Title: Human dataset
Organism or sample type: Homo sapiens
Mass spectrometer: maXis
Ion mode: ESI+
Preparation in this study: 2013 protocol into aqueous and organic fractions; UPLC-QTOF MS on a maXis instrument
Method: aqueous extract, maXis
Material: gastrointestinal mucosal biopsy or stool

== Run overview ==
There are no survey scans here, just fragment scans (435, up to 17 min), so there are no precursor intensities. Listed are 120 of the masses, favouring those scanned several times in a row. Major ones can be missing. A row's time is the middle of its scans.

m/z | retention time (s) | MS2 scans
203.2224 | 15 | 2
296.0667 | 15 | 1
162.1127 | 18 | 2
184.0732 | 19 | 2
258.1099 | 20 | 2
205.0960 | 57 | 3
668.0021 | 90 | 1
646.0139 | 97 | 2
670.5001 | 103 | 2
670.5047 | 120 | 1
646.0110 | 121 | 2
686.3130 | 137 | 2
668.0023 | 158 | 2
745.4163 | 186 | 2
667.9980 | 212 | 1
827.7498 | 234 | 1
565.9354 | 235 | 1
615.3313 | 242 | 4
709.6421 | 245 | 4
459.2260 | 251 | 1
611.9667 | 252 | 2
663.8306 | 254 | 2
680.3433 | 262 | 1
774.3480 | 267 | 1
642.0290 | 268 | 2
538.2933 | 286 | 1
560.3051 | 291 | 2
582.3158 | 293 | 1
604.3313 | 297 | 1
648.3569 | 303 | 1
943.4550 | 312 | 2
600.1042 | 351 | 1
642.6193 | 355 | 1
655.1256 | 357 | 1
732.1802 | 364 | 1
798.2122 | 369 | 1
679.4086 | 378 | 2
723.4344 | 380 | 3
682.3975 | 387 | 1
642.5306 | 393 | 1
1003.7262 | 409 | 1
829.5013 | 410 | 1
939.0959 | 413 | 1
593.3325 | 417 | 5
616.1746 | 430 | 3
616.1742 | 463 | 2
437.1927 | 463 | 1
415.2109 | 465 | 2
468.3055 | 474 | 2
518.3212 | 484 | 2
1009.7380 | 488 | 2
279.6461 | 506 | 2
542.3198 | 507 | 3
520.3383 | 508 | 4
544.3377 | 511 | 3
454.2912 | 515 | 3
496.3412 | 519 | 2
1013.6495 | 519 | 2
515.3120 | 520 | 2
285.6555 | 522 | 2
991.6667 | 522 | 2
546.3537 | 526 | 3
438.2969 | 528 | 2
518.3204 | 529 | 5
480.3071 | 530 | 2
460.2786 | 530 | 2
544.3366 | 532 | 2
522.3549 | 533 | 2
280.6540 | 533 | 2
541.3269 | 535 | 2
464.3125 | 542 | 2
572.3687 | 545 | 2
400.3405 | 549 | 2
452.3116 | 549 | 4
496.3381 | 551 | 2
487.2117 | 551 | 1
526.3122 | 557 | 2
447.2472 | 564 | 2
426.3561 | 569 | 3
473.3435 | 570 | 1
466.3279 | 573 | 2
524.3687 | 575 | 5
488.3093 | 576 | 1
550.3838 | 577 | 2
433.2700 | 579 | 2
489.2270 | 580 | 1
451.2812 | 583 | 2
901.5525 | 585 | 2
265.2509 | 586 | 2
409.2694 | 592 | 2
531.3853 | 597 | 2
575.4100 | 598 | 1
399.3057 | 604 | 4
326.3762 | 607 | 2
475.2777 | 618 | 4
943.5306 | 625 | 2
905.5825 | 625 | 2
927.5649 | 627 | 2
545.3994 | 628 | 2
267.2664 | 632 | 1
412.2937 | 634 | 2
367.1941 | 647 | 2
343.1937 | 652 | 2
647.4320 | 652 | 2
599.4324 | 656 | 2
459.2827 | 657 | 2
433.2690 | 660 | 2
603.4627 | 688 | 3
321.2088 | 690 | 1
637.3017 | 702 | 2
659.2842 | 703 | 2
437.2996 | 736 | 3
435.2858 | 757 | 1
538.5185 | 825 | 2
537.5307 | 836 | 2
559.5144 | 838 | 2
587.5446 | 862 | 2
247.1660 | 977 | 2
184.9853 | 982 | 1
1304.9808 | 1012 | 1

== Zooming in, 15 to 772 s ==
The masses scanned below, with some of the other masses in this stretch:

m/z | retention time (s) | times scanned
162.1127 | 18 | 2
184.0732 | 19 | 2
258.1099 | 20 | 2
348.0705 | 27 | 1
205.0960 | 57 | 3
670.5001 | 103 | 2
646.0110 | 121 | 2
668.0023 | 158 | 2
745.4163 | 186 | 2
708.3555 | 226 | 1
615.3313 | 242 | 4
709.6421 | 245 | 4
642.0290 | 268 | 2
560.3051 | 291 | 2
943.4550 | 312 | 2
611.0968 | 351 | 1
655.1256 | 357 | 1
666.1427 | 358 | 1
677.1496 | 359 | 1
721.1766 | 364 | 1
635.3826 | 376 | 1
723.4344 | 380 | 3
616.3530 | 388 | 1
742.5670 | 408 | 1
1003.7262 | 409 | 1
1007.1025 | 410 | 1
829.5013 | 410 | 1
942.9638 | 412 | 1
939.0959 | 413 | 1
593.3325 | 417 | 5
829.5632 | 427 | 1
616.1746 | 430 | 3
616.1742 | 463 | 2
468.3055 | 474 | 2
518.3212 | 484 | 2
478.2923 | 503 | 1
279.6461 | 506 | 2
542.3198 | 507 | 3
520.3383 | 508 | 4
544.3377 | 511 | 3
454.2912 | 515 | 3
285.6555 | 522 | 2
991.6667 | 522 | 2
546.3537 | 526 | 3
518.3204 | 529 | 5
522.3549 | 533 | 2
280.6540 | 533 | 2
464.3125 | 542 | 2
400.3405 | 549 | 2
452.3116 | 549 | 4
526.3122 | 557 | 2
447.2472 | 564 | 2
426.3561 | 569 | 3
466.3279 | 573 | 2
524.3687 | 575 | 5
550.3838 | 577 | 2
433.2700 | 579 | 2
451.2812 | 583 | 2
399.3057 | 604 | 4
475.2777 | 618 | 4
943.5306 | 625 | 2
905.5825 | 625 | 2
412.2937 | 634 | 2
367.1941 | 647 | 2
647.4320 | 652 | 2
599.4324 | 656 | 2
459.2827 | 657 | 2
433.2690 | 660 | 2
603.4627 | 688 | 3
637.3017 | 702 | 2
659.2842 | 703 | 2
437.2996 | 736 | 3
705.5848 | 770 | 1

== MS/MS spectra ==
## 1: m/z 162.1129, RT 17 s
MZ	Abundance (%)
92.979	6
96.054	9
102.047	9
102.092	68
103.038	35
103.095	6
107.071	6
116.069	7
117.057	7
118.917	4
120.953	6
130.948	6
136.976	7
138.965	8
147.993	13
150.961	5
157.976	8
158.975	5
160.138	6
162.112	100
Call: Ion formula probably C7H16NO3+. Confidence 0.90.
Peak assignments: 102.092 C5H12NO+; 103.038 C4H7O3+; 116.069 C5H10NO2+; 162.112 C7H16NO3+ (precursor)

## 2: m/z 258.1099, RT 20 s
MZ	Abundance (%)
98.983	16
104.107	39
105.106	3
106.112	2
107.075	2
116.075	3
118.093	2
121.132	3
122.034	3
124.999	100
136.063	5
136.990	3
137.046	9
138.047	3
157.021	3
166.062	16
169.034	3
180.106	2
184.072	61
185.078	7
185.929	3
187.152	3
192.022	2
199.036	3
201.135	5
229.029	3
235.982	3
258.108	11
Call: Ion formula C8H21NO6P+; adduct and structure open. Confidence 1.00. Class: Glycerophospholipids.
Peak assignments: 98.983 H4O4P+; 104.107 C5H14NO+; 124.999 C2H6O4P+; 166.062 C5H13NO3P+; 184.072 C5H15NO4P+; 258.108 C8H21NO6P+ (precursor)

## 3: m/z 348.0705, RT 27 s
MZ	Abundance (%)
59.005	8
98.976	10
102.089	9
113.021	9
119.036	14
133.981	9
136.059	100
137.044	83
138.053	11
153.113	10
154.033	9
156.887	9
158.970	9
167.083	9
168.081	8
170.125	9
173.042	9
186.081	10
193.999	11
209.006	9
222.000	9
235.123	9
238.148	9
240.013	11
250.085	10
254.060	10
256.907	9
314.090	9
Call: Ion formula probably C10H15N5O7P+. Confidence 0.84. Class: Purine nucleotides.
Peak assignments: 136.059 C4H10NO4+; 153.113 C7H13N4+; 193.999 C8H5NO3P+
Ranked candidates for C10H14N5O7P [M+H]+: 2'-Adenylic acid, Nc1ncnc2c1ncn2C1OC(CO)C(O)C1OP(=O)(O)O: 7%; adenosine 5'-monophosphate, Nc1ncnc2c1ncn2C1OC(COP(=O)(O)O)C(O)C1O: 5%; other: 88%

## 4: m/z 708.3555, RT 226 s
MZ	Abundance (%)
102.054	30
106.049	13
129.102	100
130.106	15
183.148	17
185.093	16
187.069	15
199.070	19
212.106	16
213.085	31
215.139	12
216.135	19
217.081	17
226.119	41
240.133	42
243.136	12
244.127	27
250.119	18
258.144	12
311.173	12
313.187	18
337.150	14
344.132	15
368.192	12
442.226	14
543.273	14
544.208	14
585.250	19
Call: Small ions: 106.049 C3H8NO3+, 102.054 C4H8NO2+. No formula scored well. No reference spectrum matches.

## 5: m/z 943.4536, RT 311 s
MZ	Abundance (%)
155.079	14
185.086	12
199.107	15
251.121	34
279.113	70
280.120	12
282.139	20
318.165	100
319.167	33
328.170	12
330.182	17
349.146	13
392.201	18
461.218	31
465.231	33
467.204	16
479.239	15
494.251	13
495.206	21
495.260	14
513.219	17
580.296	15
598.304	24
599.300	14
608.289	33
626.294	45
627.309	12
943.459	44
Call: Ion formula probably C45H67N8O12S+. Confidence 0.62.

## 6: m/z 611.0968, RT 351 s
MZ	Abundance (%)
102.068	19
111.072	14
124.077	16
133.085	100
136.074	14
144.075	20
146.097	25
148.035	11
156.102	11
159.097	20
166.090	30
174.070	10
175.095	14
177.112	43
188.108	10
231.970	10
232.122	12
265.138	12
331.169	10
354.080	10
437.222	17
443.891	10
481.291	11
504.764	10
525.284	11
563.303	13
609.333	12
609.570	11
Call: Small ions: 156.102 C8H14NO2+, 146.097 C10H12N+, 144.075 C5H10N3O2+. No formula scored well. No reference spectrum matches.

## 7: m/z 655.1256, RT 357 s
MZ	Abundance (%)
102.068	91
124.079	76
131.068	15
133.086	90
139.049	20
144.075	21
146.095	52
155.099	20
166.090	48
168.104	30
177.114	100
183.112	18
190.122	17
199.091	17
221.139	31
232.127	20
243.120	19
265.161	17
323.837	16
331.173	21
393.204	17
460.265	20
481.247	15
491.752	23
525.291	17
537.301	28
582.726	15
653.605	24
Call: Small ions: 144.075 C5H10N3O2+. No formula scored well. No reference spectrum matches.

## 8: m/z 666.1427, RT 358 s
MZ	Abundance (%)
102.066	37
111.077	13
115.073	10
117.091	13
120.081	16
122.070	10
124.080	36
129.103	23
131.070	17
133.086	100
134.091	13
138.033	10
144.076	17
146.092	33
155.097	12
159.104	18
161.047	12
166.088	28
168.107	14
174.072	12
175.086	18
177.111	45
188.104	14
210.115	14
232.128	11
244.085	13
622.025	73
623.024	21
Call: Small ions: 129.103 C6H13N2O+, 120.081 C8H10N+. Possible markers: 120.081 (phenylalanine immonium). No formula scored well. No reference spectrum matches.

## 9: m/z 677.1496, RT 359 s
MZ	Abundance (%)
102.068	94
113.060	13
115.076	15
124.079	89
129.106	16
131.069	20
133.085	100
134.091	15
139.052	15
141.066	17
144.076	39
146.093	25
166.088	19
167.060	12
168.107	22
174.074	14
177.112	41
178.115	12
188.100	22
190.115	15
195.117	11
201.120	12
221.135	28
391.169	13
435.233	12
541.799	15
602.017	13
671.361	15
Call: Small ions: 115.076 C6H11O2+, 113.060 C6H9O2+. No formula scored well. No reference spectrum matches.

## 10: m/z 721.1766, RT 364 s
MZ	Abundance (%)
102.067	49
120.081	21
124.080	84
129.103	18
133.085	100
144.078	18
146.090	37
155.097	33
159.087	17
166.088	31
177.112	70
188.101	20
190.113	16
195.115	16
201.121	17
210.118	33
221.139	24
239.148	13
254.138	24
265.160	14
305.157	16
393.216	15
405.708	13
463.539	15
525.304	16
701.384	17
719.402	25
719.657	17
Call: Small ions: 129.103 C6H13N2O+, 120.081 C8H10N+. Possible markers: 120.081 (phenylalanine immonium). No formula scored well. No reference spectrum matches.

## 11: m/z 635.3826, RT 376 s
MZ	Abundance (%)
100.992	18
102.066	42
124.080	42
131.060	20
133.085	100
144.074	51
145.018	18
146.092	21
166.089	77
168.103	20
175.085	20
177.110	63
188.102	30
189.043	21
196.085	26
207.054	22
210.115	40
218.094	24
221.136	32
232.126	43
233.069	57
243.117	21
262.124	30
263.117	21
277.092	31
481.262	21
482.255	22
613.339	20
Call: Likely HO-PEG14-OH, OCCOCCOCCOCCOCCOCCOCCOCCOCCOCCOCCOCCOCCOCCO (C28H58O15, [M+H]+). Some main peaks are unassigned, so the spectrum may be mixed.

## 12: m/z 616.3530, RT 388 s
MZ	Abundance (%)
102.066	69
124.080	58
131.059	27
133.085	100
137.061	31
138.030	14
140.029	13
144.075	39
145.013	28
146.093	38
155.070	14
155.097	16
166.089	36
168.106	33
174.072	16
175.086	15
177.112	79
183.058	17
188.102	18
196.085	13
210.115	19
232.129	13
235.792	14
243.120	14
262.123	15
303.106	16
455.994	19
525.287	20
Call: Ion formula probably C29H56NNaO9P+. Another ion of the same compound would help confirm this. Confidence 0.76.
Peak assignments: 133.085 C6H13O3+; 145.013 C5H5O5+; 146.093 C8H13NNa+; 155.070 C8H11O3+; 174.072 C5H13NNaO4+; 177.112 C8H17O4+; 232.129 C12H19NNaO2+; 243.120 C10H20NaO5+; 262.123 C18H16NO+

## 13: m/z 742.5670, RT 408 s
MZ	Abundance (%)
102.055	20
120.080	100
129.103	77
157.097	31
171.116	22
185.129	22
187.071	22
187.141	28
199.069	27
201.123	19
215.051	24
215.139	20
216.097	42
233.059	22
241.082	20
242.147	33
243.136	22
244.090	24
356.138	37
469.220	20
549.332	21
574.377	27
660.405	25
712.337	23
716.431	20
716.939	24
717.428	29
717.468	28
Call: Small ions: 129.103 C6H13N2O+, 102.055 C4H8NO2+. No formula scored well. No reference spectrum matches.

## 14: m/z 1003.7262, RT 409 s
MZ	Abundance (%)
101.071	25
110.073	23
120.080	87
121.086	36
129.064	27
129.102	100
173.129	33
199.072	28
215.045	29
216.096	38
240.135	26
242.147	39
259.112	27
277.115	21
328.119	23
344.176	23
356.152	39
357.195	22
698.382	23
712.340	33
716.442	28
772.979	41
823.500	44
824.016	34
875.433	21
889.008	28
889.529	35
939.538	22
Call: Small ions: 121.086 C5H13O3+, 101.071 C4H9N2O+. No formula scored well. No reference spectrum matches.

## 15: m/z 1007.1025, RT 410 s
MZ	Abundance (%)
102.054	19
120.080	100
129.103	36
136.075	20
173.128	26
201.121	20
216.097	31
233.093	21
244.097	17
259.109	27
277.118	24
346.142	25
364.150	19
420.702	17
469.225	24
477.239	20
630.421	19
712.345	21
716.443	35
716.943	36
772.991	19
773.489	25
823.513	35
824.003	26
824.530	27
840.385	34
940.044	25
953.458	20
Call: Small ions: 129.103 C6H13N2O+, 120.080 C8H10N+, 102.054 C4H8NO2+. Possible markers: 120.080 (phenylalanine immonium). No formula scored well. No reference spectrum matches.

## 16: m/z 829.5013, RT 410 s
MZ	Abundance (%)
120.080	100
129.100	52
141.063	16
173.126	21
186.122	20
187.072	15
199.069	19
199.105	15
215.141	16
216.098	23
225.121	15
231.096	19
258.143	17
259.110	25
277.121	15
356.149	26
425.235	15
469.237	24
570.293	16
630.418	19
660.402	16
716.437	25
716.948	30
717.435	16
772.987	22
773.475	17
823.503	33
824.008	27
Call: Small ions: 120.080 C8H10N+. Possible markers: 120.080 (phenylalanine immonium). No formula scored well. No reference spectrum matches.

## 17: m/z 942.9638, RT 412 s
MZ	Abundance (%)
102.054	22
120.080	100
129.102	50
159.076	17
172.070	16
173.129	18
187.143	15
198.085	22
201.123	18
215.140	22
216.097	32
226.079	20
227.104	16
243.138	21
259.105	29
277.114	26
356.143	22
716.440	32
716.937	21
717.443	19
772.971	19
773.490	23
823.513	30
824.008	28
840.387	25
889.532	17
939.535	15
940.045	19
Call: Small ions: 120.080 C8H10N+, 102.054 C4H8NO2+. Possible markers: 120.080 (phenylalanine immonium). No formula scored well. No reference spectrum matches.

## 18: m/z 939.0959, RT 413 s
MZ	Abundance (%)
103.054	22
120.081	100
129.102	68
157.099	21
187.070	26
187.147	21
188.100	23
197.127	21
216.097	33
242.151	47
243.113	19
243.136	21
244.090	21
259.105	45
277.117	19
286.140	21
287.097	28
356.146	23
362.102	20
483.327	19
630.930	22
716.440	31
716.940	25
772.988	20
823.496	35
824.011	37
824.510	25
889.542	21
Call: Small ions: 120.081 C8H10N+, 103.054 C8H7+. Possible markers: 120.081 (phenylalanine immonium). No formula scored well. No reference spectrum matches.

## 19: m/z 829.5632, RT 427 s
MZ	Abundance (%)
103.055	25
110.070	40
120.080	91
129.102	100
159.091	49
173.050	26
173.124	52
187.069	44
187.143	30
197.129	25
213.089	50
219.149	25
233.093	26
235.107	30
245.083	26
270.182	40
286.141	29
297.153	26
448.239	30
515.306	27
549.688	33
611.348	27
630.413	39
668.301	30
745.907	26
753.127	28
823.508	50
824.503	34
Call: Small ions: 120.080 C8H10N+, 103.055 C8H7+. Possible markers: 120.080 (phenylalanine immonium). No formula scored well. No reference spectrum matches.

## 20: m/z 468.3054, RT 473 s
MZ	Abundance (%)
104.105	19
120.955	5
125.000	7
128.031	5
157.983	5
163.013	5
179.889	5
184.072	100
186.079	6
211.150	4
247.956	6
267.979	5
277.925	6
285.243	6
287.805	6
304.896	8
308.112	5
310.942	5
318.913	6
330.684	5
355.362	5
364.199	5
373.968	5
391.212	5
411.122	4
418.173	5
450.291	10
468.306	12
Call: Ion formula C22H47NO7P+; adduct and structure open. Confidence 0.93. Class: Glycerophospholipids.
Peak assignments: 125.000 C2H6O4P+; 184.072 C5H15NO4P+; 285.243 C17H33O3+; 468.306 C22H47NO7P+ (precursor)

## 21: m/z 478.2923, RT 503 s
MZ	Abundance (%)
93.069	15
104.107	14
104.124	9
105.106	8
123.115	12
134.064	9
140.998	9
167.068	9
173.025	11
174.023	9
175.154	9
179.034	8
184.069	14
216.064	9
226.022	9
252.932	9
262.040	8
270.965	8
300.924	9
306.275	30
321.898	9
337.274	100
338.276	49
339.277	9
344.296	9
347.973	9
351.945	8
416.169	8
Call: Ion formula C23H45NO7P+; adduct and structure open. Confidence 0.97. Class: Glycerophospholipids.
Peak assignments: 93.069 C7H9+; 104.107 C5H14NO+; 179.034 C9H7O4+; 337.274 C21H37O3+

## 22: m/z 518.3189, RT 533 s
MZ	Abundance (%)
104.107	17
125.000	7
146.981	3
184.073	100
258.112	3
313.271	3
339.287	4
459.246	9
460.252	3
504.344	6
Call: Ion formula C24H50NNaO7P+; adduct and structure open. Confidence 1.00. Class: Glycerophospholipids.
Peak assignments: 104.107 C5H14NO+; 459.246 C21H41NaO7P+

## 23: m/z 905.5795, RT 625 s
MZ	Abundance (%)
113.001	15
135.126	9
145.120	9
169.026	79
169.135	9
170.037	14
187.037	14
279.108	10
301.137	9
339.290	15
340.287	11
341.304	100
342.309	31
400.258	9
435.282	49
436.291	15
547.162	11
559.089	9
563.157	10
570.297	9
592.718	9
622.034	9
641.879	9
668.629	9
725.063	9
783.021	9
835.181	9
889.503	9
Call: Ion formula probably C44H91O14P2+. A better scan would help confirm this. Confidence 0.67.
Peak assignments: 113.001 CH6O4P+; 169.026 C4H10O5P+; 187.037 C4H12O6P+; 341.304 C21H41O3+

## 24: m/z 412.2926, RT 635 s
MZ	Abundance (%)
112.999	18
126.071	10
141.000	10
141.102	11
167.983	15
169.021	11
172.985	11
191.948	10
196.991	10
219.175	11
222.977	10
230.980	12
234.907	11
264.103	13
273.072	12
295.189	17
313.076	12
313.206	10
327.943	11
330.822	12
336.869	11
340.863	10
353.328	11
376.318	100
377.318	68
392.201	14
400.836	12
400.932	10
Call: Mass differences fit HCl to 376.318. No formula scored well. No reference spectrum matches.

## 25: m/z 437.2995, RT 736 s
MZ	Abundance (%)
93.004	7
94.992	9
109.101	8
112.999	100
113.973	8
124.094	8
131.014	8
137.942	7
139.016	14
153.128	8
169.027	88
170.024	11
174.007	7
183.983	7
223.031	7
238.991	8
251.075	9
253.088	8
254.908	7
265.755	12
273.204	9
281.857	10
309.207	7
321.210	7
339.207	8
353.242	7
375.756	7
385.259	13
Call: Small ions: 153.128 C10H17O+, 109.101 C8H13+. No formula scored well. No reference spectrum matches.

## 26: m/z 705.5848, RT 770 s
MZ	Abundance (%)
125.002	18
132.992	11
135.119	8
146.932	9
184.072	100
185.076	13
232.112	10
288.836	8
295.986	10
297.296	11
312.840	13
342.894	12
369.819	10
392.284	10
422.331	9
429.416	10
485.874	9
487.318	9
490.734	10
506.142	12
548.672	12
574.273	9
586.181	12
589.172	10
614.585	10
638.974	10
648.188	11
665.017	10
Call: Level 3: SM 34:0;O2 | C39H81N2O6P | [M+H]+. Only the total of carbons and double bonds is known.
Peak assignments: 184.072 C5H15NO4P+

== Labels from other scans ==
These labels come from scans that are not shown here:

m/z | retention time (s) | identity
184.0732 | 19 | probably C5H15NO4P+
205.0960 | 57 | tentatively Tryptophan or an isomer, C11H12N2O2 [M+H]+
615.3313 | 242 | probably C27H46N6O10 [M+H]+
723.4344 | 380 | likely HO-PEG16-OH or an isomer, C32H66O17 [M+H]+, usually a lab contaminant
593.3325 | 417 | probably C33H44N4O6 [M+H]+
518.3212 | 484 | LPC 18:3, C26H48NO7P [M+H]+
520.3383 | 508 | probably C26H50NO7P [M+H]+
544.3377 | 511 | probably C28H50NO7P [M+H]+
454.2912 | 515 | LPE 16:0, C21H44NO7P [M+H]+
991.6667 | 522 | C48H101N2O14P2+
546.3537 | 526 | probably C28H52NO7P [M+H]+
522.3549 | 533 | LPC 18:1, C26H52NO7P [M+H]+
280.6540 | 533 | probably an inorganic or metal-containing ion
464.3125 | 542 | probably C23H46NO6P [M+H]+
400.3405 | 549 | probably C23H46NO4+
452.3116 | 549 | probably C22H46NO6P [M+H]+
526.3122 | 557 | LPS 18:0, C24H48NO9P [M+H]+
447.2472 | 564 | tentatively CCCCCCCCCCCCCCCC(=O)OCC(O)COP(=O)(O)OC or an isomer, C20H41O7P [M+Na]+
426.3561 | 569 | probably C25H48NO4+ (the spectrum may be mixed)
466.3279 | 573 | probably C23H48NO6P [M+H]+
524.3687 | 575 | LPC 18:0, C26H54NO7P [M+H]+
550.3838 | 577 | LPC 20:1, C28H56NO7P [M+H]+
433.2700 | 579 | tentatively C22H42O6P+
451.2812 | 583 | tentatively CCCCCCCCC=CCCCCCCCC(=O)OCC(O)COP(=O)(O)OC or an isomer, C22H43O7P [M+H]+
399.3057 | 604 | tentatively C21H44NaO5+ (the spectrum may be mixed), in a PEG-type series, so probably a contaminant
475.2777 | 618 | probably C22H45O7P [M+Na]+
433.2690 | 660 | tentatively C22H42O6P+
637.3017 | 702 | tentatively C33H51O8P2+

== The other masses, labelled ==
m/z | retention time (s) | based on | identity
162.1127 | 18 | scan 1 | tentatively C7H16NO3+
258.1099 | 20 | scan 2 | C8H21NO6P+
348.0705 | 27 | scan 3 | tentatively C10H15N5O7P+
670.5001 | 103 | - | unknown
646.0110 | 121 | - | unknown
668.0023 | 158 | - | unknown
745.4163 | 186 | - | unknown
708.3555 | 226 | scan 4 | unknown
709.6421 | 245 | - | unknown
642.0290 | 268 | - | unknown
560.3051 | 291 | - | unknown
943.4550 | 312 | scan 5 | tentatively C45H67N8O12S+
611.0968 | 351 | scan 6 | unknown
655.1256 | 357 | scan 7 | unknown
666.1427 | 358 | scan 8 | unknown
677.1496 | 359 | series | probably an ethoxylated polymer, in a series 44.026 Da apart in neutral mass
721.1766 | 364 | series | probably an ethoxylated polymer, in a series 44.026 Da apart in neutral mass
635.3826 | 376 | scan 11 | likely HO-PEG14-OH, C28H58O15 [M+H]+ (the spectrum may be mixed), usually a lab contaminant
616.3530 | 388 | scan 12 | tentatively C29H56NNaO9P+
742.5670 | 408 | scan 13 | unknown
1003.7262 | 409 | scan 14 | unknown
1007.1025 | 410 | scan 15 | unknown
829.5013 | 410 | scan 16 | unknown
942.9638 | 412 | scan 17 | unknown
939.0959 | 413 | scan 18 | unknown
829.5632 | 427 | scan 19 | unknown
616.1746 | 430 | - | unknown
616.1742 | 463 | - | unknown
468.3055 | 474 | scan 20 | C22H47NO7P+
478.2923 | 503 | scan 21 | C23H45NO7P+
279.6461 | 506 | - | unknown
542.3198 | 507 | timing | probably [M+Na]+ of the molecule that gives 520.3383 (C26H50NO7P)
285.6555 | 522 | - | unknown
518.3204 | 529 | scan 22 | C24H50NNaO7P+
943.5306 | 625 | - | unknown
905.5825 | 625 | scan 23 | tentatively C44H91O14P2+
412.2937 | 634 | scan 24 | unknown
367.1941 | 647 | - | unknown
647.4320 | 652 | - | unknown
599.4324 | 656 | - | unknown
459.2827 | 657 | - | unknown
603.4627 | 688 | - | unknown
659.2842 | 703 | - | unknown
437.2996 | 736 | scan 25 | unknown
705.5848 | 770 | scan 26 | SM 34:0;O2, C39H81N2O6P [M+H]+

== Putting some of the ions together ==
- At 508 s, 2 masses probably come from one molecule, C26H50NO7P: 520.3383 [M+H]+ and 542.3198 [M+Na]+.